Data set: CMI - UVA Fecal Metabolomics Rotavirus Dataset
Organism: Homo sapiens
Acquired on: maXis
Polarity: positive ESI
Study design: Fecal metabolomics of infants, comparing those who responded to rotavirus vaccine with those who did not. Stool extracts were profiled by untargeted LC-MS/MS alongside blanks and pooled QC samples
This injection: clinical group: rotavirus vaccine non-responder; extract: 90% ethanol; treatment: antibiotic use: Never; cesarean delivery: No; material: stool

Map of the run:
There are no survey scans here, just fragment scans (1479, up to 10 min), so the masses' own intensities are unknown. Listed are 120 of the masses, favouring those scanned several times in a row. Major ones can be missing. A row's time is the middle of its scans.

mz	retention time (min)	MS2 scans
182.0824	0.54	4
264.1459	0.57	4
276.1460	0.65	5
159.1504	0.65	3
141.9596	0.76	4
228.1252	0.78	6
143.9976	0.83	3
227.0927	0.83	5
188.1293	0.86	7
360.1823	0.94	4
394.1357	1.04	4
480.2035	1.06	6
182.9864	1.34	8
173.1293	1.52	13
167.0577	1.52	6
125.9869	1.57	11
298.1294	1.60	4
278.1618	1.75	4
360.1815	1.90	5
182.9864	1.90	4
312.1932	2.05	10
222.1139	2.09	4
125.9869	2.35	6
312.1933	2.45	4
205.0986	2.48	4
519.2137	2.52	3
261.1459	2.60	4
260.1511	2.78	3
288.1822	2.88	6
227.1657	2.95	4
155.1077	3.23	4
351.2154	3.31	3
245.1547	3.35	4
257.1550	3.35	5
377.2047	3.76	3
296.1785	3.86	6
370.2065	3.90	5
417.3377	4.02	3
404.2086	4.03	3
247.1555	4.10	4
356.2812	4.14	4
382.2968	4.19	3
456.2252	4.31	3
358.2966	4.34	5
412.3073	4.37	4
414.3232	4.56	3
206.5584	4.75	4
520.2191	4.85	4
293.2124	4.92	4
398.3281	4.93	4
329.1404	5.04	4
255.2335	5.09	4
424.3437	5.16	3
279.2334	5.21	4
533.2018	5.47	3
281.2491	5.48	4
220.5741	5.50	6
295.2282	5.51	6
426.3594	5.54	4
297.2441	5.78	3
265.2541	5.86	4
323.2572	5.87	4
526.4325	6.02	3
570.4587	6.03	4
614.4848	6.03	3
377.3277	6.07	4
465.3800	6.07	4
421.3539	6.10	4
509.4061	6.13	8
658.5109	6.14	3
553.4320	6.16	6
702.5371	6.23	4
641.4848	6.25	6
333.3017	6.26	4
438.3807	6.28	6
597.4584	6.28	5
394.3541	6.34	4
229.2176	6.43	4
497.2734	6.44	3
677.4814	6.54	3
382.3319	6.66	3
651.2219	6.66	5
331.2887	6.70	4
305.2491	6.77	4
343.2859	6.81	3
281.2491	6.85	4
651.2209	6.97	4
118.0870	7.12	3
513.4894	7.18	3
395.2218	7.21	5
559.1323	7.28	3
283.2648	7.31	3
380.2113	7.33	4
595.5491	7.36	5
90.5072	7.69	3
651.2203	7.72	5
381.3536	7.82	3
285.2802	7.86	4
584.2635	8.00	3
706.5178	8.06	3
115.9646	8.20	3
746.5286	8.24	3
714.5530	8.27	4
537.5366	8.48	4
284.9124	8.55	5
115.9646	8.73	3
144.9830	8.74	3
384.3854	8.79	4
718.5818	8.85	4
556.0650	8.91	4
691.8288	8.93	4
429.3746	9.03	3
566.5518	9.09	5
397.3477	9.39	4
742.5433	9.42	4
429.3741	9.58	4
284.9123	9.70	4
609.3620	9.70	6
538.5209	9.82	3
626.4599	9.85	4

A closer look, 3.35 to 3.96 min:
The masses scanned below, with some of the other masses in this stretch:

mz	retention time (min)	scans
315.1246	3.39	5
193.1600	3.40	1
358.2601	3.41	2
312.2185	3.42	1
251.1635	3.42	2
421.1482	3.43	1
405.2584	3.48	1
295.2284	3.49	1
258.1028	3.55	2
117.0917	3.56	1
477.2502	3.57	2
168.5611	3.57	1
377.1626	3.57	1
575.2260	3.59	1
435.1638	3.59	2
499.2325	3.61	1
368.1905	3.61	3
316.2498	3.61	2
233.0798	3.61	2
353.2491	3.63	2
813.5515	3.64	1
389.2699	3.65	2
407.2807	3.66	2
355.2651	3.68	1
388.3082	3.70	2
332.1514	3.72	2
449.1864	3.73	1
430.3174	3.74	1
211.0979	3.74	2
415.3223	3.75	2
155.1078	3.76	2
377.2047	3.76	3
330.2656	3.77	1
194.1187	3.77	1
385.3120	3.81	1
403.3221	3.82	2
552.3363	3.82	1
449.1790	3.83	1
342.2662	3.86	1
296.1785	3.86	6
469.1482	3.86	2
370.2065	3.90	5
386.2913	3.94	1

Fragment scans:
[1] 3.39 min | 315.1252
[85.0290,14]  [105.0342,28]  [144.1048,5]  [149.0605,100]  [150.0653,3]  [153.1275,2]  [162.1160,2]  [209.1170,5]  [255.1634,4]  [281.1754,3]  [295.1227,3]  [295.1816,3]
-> [M+H]+ of C18H18O5, probably Diethylene glycol dibenzoate, O=C(OCCOCCOC(=O)c1ccccc1)c1ccccc1.
Ranked candidates for C18H18O5 [M+H]+: 0.82 Diethylene glycol dibenzoate, O=C(OCCOCCOC(=O)c1ccccc1)c1ccccc1; 0.18 other
Annotated peaks: 149.0605 C9H9O2+ (piece *CCOC(=O)c1ccccc1); 105.0342 C7H5O+ benzoyl; 85.0290 C4H5O2+

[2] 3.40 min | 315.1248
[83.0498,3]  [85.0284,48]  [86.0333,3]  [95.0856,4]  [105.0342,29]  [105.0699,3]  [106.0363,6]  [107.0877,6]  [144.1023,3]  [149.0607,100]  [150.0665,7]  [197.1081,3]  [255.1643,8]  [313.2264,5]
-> [M+H]+ of C18H18O5; best candidate, uncertain: Diethylene glycol dibenzoate, O=C(OCCOCCOC(=O)c1ccccc1)c1ccccc1.
Ranked candidates for C18H18O5 [M+H]+: 0.52 Diethylene glycol dibenzoate, O=C(OCCOCCOC(=O)c1ccccc1)c1ccccc1; 0.48 other
Annotated peaks: 149.0607 C9H9O2+ (loss of C9H10O3); 105.0342 C7H5O+; 85.0284 C4H5O2+

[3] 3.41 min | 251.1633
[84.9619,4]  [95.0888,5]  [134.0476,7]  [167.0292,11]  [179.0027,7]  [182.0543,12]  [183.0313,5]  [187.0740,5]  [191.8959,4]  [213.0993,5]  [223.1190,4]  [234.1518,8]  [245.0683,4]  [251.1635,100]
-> No formula scored well. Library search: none.

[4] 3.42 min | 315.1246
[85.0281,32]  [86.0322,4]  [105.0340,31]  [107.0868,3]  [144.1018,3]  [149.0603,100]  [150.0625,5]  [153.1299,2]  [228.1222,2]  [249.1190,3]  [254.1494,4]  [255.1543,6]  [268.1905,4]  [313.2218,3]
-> Tentatively Diethylene glycol dibenzoate, O=C(OCCOCCOC(=O)c1ccccc1)c1ccccc1 or a related isomer (C18H18O5, [M+H]+). This scan alone may not settle the call.
Ranked candidates for C18H18O5 [M+H]+: 0.46 Diethylene glycol dibenzoate, O=C(OCCOCCOC(=O)c1ccccc1)c1ccccc1; 0.54 other
Annotated peaks: 149.0603 C9H9O2+ (loss of C9H10O3); 105.0340 C7H5O+; 85.0281 C4H5O2+

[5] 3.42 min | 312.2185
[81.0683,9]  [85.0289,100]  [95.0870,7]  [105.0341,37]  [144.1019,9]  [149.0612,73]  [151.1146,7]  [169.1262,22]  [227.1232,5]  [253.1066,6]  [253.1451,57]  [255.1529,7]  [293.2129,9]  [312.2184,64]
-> Lipid: CAR 10:2 (C17H29NO4, [M+H]+). Double-bond position and branching are not determined.
Annotated peaks: 312.2184 C17H30NO4+ (precursor); 253.1451 C14H21O4+ (loss of C3H9N); 149.0612 C9H9O2+; 144.1019 C7H14NO2+ (loss of C10H16O2); 105.0341 C7H5O+; 95.0870 C7H11+; 85.0289 C4H5O2+

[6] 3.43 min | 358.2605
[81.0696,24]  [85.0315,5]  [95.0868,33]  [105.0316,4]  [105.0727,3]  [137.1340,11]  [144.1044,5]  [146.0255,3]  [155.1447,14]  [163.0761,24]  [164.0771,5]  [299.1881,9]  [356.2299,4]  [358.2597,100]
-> Tentative composition C19H36NO5+. This scan alone may not settle the call.
Annotated peaks: 358.2597 C19H36NO5+ (precursor); 299.1881 C16H27O5+ (loss of C3H9N); 163.0761 C10H11O2+; 155.1447 C10H19O+; 137.1340 C10H17+; 95.0868 C7H11+; 81.0696 C6H9+

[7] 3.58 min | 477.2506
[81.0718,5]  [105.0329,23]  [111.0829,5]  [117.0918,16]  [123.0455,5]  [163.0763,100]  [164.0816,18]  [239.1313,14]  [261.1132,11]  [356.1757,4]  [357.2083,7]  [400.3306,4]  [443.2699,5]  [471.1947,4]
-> Ion C26H37O8+, likely [2M+H]+ of C13H18O4; structure open. This ion alone may not settle the call.
Annotated peaks: 357.2083 C22H29O4+ (loss of C4H8O4); 261.1132 C15H17O4+; 163.0763 C10H11O2+; 123.0455 C7H7O2+; 117.0918 C6H13O2+

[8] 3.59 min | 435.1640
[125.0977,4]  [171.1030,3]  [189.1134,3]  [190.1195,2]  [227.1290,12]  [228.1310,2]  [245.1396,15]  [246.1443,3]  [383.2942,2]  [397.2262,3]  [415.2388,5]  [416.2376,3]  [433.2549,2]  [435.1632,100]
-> Tentative composition C20H28NaO9+. This ion alone may not settle the call.
Annotated peaks: 435.1632 C20H28NaO9+ (precursor); 245.1396 C12H21O5+ (loss of C8H7NaO4); 227.1290 C12H19O4+; 189.1134 C9H17O4+; 171.1030 C9H15O3+; 125.0977 C8H13O+

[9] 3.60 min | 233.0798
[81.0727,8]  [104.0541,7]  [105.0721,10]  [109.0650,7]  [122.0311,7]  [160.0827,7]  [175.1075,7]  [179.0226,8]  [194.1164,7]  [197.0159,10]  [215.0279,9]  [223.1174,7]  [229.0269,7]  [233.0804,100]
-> Tentative composition C11H14NaO4+. This scan alone may not settle the call.

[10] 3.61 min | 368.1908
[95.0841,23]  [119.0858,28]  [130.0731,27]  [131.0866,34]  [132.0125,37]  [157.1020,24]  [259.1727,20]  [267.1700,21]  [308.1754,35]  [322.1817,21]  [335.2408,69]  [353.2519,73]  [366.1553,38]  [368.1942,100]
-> Small ions: 157.1020 C12H13+, 131.0866 C10H11+, 119.0858 C9H11+. No formula scored well. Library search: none.

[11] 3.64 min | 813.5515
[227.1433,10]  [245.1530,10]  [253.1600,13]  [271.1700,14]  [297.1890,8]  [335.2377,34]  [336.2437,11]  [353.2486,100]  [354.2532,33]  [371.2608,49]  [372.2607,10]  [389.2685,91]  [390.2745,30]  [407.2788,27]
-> Tentative composition C48H77O10+. This ion alone may not settle the call.
Annotated peaks: 371.2608 C24H35O3+; 353.2486 C24H33O2+; 335.2377 C24H31O+; 271.1700 C18H23O2+; 253.1600 C18H21O+; 227.1433 C16H19O+

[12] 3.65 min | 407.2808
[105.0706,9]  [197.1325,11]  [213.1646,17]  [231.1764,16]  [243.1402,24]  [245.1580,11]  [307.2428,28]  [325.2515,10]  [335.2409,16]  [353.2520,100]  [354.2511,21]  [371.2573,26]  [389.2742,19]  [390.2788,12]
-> Ion formula C24H39O5+; adduct and structure open. This scan alone may not settle the call.

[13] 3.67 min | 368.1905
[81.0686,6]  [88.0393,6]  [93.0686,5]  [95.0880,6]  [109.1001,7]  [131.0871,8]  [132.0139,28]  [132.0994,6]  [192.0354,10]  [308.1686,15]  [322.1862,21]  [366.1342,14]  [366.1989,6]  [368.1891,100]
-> Tentative composition C19H30NO4S+. This scan alone may not settle the call.

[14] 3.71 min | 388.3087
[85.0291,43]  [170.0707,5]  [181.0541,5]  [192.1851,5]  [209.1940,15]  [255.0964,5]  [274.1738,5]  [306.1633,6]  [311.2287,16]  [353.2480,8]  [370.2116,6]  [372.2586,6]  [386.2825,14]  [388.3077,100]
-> Tentative composition C21H42NO5+. This scan alone may not settle the call.

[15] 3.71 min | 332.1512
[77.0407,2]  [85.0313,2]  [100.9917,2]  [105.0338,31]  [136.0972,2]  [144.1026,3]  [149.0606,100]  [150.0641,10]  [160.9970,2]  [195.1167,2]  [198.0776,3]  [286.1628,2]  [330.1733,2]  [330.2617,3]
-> Ion formula C18H22NO5+; adduct and structure open. This scan alone may not settle the call.
Annotated peaks: 149.0606 C9H9O2+ (loss of C9H13NO3); 105.0338 C7H5O+

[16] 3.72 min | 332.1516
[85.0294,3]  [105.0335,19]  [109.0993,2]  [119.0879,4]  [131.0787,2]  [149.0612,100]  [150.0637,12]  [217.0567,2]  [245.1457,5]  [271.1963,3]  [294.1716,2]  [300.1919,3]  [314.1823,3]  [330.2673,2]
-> Ion formula C18H22NO5+; adduct and structure open. This scan alone may not settle the call.
Annotated peaks: 149.0612 C9H9O2+ (loss of C9H13NO3); 105.0335 C7H5O+

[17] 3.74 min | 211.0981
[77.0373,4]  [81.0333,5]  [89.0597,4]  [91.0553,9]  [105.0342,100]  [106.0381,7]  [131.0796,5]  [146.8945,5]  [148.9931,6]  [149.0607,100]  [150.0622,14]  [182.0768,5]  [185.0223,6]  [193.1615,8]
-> [M+H]+ of C11H14O4, probably 2-(2-Hydroxyethoxy)ethyl benzoate, O=C(OCCOCCO)c1ccccc1. Class: Benzene and substituted derivatives.
Ranked candidates for C11H14O4 [M+H]+: 0.74 2-(2-Hydroxyethoxy)ethyl benzoate, O=C(OCCOCCO)c1ccccc1; 0.26 other
Annotated peaks: 149.0607 C9H9O2+ (piece *CCOC(=O)c1ccccc1); 105.0342 C7H5O+ benzoyl; 91.0553 C7H7+ (loss of C4H8O4); 89.0597 C4H9O2+ (piece *CCOCCO); 81.0333 C5H5O+ (loss of C6H10O3)

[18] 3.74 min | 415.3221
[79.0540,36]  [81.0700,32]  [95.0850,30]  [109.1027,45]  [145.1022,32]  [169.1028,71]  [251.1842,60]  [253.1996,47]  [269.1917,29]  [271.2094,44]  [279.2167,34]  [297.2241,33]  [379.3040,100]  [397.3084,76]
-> Ion formula C27H43O3+; adduct and structure open.

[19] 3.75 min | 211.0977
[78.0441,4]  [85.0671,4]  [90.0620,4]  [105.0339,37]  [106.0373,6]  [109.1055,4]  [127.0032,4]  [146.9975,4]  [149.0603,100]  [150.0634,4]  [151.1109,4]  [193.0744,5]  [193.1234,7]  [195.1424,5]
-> [M+H]+ of C11H14O4, probably 2-(2-Hydroxyethoxy)ethyl benzoate, O=C(OCCOCCO)c1ccccc1. Class: Benzene and substituted derivatives. This scan alone may not settle the call.
Ranked candidates for C11H14O4 [M+H]+: 0.71 2-(2-Hydroxyethoxy)ethyl benzoate, O=C(OCCOCCO)c1ccccc1; 0.29 other
Annotated peaks: 149.0603 C9H9O2+ (piece *CCOC(=O)c1ccccc1); 105.0339 C7H5O+ benzoyl

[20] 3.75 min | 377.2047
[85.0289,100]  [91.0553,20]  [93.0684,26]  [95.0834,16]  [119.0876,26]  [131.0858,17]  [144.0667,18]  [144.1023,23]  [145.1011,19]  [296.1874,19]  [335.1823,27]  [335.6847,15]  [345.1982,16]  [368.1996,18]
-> Small ions: 145.1011 C11H13+, 144.0667 C6H10NO3+, 131.0858 C10H11+, 91.0553 C7H7+, 85.0289 C4H5O2+. Often a marker: 91.0553 (benzyl or tropylium); isomers are possible. No formula scored well. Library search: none.

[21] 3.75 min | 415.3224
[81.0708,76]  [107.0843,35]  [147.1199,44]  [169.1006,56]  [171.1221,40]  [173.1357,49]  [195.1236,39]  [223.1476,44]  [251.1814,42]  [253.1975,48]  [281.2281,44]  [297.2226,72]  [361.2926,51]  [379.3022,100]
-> Ion formula C27H43O3+; adduct and structure open.

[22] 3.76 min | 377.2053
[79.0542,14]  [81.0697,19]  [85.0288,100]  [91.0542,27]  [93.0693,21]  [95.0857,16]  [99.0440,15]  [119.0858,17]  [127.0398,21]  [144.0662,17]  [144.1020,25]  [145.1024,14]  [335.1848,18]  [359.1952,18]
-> Mass differences fit H2O to 359.1952. Small ions: 145.1024 C11H13+, 144.0662 C6H10NO3+, 127.0398 C6H7O3+, 119.0858 C9H11+, 95.0857 C7H11+, 91.0542 C7H7+, 85.0288 C4H5O2+, 81.0697 C6H9+, 79.0542 C6H7+. Often a marker: 91.0542 (benzyl or tropylium); isomers are possible. Tentative formulas, best first: C15H29N4O7+, score 0.29. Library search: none.

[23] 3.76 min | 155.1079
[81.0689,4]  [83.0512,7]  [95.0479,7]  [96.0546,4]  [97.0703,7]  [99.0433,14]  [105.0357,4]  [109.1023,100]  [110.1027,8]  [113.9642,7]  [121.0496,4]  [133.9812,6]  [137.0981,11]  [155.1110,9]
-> Ion formula C9H15O2+; adduct and structure open. This scan alone may not settle the call.
Annotated peaks: 109.1023 C8H13+ (loss of CH2O2)

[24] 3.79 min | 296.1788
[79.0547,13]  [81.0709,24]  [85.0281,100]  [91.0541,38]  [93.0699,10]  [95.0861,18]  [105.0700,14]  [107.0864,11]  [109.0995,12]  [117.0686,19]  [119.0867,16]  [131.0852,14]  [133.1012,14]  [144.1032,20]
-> Small ions: 133.1012 C10H13+, 119.0867 C9H11+, 107.0864 C8H11+, 105.0700 C8H9+, 95.0861 C7H11+, 93.0699 C7H9+, 91.0541 C7H7+, 85.0281 C4H5O2+, 81.0709 C6H9+, 79.0547 C6H7+. Often a marker: 91.0541 (benzyl or tropylium); isomers are possible. Tentative formulas, best first: C18H22N3O+, score 0.10. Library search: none.

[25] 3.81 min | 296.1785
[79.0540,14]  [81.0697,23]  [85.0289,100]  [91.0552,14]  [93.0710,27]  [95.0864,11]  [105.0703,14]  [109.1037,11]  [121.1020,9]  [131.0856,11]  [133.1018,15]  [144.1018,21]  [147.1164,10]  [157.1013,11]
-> Small ions: 133.1018 C10H13+, 131.0856 C10H11+, 121.1020 C9H13+, 105.0703 C8H9+, 95.0864 C7H11+, 93.0710 C7H9+, 91.0552 C7H7+, 85.0289 C4H5O2+, 81.0697 C6H9+, 79.0540 C6H7+. No formula scored well. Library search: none.

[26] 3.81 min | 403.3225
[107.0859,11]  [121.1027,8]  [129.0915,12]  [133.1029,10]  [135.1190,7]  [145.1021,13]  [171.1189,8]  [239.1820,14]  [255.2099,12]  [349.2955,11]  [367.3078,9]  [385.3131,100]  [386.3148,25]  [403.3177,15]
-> Ion formula C26H43O3+; adduct and structure open. This scan alone may not settle the call.
Annotated peaks: 385.3131 C26H41O2+ (loss of H2O); 145.1021 C11H13+; 129.0915 C7H13O2+; 121.1027 C9H13+; 107.0859 C8H11+

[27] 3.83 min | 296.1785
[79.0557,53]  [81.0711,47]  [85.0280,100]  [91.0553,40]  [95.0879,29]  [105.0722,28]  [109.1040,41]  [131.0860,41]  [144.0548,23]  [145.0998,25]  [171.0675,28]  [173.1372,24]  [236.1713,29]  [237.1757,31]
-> Small ions: 131.0860 C10H11+, 91.0553 C7H7+, 85.0280 C4H5O2+, 81.0711 C6H9+. Often a marker: 91.0553 (benzyl or tropylium); isomers are possible. No formula scored well. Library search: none.

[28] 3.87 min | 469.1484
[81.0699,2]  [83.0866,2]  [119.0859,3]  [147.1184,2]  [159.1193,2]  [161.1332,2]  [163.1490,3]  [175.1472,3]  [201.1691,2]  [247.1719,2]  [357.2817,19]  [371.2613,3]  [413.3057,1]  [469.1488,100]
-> Tentative composition C23H26NaO9+. This ion alone may not settle the call.

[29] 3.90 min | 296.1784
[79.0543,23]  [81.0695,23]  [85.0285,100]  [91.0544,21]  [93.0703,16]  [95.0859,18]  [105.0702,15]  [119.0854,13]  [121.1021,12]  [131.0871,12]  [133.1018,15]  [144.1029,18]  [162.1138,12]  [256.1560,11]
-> Small ions: 133.1018 C10H13+, 121.1021 C9H13+, 119.0854 C9H11+, 105.0702 C8H9+, 95.0859 C7H11+, 93.0703 C7H9+, 91.0544 C7H7+, 85.0285 C4H5O2+, 81.0695 C6H9+, 79.0543 C6H7+. Often a marker: 91.0544 (benzyl or tropylium); isomers are possible. No formula scored well. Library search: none.

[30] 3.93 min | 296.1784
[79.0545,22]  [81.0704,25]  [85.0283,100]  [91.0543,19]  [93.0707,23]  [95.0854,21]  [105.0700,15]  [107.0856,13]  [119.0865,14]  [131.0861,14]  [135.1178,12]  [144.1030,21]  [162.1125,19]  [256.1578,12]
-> Small ions: 135.1178 C10H15+, 131.0861 C10H11+, 119.0865 C9H11+, 107.0856 C8H11+, 105.0700 C8H9+, 95.0854 C7H11+, 93.0707 C7H9+, 91.0543 C7H7+, 85.0283 C4H5O2+, 81.0704 C6H9+, 79.0545 C6H7+. Often a marker: 91.0543 (benzyl or tropylium); isomers are possible. Tentative formulas, best first: C18H22N3O+, score 0.12. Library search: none.

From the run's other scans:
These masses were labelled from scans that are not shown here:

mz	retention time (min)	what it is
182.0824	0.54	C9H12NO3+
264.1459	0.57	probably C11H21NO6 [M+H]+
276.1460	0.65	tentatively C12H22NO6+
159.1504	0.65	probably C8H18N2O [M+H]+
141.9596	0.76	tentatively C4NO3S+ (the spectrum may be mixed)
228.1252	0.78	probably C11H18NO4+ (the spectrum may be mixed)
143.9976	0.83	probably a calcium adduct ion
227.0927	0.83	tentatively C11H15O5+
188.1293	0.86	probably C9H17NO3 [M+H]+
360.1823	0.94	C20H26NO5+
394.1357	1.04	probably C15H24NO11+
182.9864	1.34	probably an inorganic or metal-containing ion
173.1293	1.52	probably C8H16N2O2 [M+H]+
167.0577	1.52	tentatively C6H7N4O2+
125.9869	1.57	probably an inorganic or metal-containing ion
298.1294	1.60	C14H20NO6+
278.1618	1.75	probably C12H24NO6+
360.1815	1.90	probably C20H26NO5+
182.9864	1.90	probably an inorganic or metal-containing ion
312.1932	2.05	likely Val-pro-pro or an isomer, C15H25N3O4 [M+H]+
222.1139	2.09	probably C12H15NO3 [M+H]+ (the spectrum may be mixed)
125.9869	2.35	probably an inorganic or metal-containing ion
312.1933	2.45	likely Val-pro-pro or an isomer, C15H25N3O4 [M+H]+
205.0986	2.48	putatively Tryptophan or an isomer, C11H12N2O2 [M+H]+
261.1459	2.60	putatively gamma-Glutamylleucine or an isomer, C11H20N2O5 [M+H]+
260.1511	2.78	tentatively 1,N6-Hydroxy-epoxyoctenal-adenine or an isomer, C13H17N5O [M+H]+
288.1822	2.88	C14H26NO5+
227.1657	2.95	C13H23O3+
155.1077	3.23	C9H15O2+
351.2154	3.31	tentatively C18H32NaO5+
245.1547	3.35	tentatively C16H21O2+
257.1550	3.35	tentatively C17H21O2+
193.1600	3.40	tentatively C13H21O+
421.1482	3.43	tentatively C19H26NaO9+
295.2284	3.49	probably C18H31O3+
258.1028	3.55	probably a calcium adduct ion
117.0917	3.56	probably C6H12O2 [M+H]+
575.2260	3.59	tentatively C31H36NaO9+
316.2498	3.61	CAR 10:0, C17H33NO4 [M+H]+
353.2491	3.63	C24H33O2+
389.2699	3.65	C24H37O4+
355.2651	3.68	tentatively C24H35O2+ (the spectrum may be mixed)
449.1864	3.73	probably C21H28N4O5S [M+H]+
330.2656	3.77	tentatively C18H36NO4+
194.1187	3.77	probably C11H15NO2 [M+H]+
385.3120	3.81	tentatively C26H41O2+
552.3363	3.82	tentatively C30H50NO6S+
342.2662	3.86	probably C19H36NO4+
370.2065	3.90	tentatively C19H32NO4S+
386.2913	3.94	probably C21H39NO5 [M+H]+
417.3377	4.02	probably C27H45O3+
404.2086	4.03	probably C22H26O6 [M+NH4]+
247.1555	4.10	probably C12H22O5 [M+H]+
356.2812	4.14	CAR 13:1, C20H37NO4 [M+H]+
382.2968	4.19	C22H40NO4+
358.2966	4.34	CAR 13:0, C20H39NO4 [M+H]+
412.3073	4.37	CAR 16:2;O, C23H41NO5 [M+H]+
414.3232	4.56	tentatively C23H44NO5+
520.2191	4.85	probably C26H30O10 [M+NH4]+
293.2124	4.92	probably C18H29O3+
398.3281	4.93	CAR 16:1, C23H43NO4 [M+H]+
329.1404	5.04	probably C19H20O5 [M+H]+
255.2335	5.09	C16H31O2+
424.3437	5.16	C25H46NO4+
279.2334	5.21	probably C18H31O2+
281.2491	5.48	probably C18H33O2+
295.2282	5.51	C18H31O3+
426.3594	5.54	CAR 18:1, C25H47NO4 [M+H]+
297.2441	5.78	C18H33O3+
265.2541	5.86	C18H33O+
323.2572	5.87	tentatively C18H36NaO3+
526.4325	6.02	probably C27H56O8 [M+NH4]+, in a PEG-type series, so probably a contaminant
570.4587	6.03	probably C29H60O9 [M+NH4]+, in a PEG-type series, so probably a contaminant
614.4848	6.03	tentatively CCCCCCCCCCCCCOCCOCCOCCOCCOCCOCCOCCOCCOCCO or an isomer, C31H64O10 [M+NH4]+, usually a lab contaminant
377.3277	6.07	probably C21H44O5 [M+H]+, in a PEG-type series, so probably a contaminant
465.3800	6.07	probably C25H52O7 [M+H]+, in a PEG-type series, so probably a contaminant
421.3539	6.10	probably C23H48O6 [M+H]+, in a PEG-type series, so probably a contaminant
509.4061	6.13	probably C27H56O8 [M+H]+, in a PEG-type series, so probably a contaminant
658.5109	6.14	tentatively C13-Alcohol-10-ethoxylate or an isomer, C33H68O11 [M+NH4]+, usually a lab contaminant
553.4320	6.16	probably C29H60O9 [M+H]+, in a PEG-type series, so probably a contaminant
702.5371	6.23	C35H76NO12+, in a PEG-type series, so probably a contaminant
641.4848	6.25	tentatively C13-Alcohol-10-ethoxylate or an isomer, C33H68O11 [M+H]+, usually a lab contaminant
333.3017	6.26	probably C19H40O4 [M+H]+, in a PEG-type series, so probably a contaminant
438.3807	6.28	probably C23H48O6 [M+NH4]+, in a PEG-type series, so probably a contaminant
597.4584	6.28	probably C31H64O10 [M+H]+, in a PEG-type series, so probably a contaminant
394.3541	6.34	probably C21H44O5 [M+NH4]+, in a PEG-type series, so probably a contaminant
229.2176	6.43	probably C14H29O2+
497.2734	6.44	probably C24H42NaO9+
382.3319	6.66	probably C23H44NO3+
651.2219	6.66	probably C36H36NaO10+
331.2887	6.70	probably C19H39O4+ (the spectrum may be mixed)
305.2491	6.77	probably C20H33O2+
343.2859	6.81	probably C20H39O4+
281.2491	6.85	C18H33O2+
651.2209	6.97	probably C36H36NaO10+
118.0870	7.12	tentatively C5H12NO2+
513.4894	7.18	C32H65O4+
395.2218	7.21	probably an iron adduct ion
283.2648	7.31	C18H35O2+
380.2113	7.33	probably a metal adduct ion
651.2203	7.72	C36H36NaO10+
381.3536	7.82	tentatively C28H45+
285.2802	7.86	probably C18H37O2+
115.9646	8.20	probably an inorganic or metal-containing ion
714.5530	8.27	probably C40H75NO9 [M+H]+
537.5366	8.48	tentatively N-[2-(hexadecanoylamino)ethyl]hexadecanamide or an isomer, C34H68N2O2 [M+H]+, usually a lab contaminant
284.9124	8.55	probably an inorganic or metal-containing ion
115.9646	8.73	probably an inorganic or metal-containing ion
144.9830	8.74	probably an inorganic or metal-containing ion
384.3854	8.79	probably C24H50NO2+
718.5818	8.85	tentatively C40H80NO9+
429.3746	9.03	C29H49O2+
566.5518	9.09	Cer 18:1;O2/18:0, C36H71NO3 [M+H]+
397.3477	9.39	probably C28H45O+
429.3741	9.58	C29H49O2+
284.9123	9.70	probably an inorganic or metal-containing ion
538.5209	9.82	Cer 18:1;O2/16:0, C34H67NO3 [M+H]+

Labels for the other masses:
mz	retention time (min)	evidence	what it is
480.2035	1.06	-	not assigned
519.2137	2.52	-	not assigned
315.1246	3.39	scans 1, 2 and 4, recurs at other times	likely Diethylene glycol dibenzoate, C18H18O5 [M+H]+, usually a lab contaminant (perhaps background, or a peak's tail)
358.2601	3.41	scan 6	tentatively C19H36NO5+
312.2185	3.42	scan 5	CAR 10:2, C17H29NO4 [M+H]+
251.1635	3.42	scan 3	not assigned
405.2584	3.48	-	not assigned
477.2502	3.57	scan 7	probably C13H18O4 [2M+H]+
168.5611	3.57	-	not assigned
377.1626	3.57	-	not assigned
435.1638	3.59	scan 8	tentatively C20H28NaO9+
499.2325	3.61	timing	probably [2M+Na]+ of the molecule that gives 477.2502 (C13H18O4)
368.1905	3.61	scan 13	tentatively C19H30NO4S+
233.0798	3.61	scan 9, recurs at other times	tentatively C11H14NaO4+ (perhaps background, or a peak's tail)
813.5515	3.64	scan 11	tentatively C48H77O10+
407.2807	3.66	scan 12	probably C24H39O5+
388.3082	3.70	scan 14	tentatively C21H42NO5+
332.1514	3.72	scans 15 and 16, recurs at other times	probably C18H22NO5+ (perhaps background, or a peak's tail)
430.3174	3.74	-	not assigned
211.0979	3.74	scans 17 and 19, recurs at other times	likely 2-(2-Hydroxyethoxy)ethyl benzoate, C11H14O4 [M+H]+, usually a lab contaminant (perhaps background, or a peak's tail)
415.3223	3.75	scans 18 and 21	probably C27H43O3+
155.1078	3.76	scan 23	probably C9H15O2+
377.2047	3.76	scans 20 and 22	not assigned
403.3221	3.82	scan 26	probably C26H43O3+
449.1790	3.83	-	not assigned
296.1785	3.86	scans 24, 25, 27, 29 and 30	not assigned
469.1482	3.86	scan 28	tentatively C23H26NaO9+
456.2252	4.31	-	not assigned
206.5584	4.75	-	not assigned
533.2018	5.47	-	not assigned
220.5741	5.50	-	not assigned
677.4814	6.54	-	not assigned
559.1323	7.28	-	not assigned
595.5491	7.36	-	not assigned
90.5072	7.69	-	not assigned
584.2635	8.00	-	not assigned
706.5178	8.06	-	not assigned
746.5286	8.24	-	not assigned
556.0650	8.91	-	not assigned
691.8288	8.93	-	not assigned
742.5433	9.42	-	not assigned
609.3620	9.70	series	probably an ethoxylated polymer, in a series 44.026 Da apart in neutral mass
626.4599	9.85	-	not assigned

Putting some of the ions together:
- At 3.57 min, 2 masses probably come from one molecule, C13H18O4: 477.2502 [2M+H]+ and 499.2325 [2M+Na]+.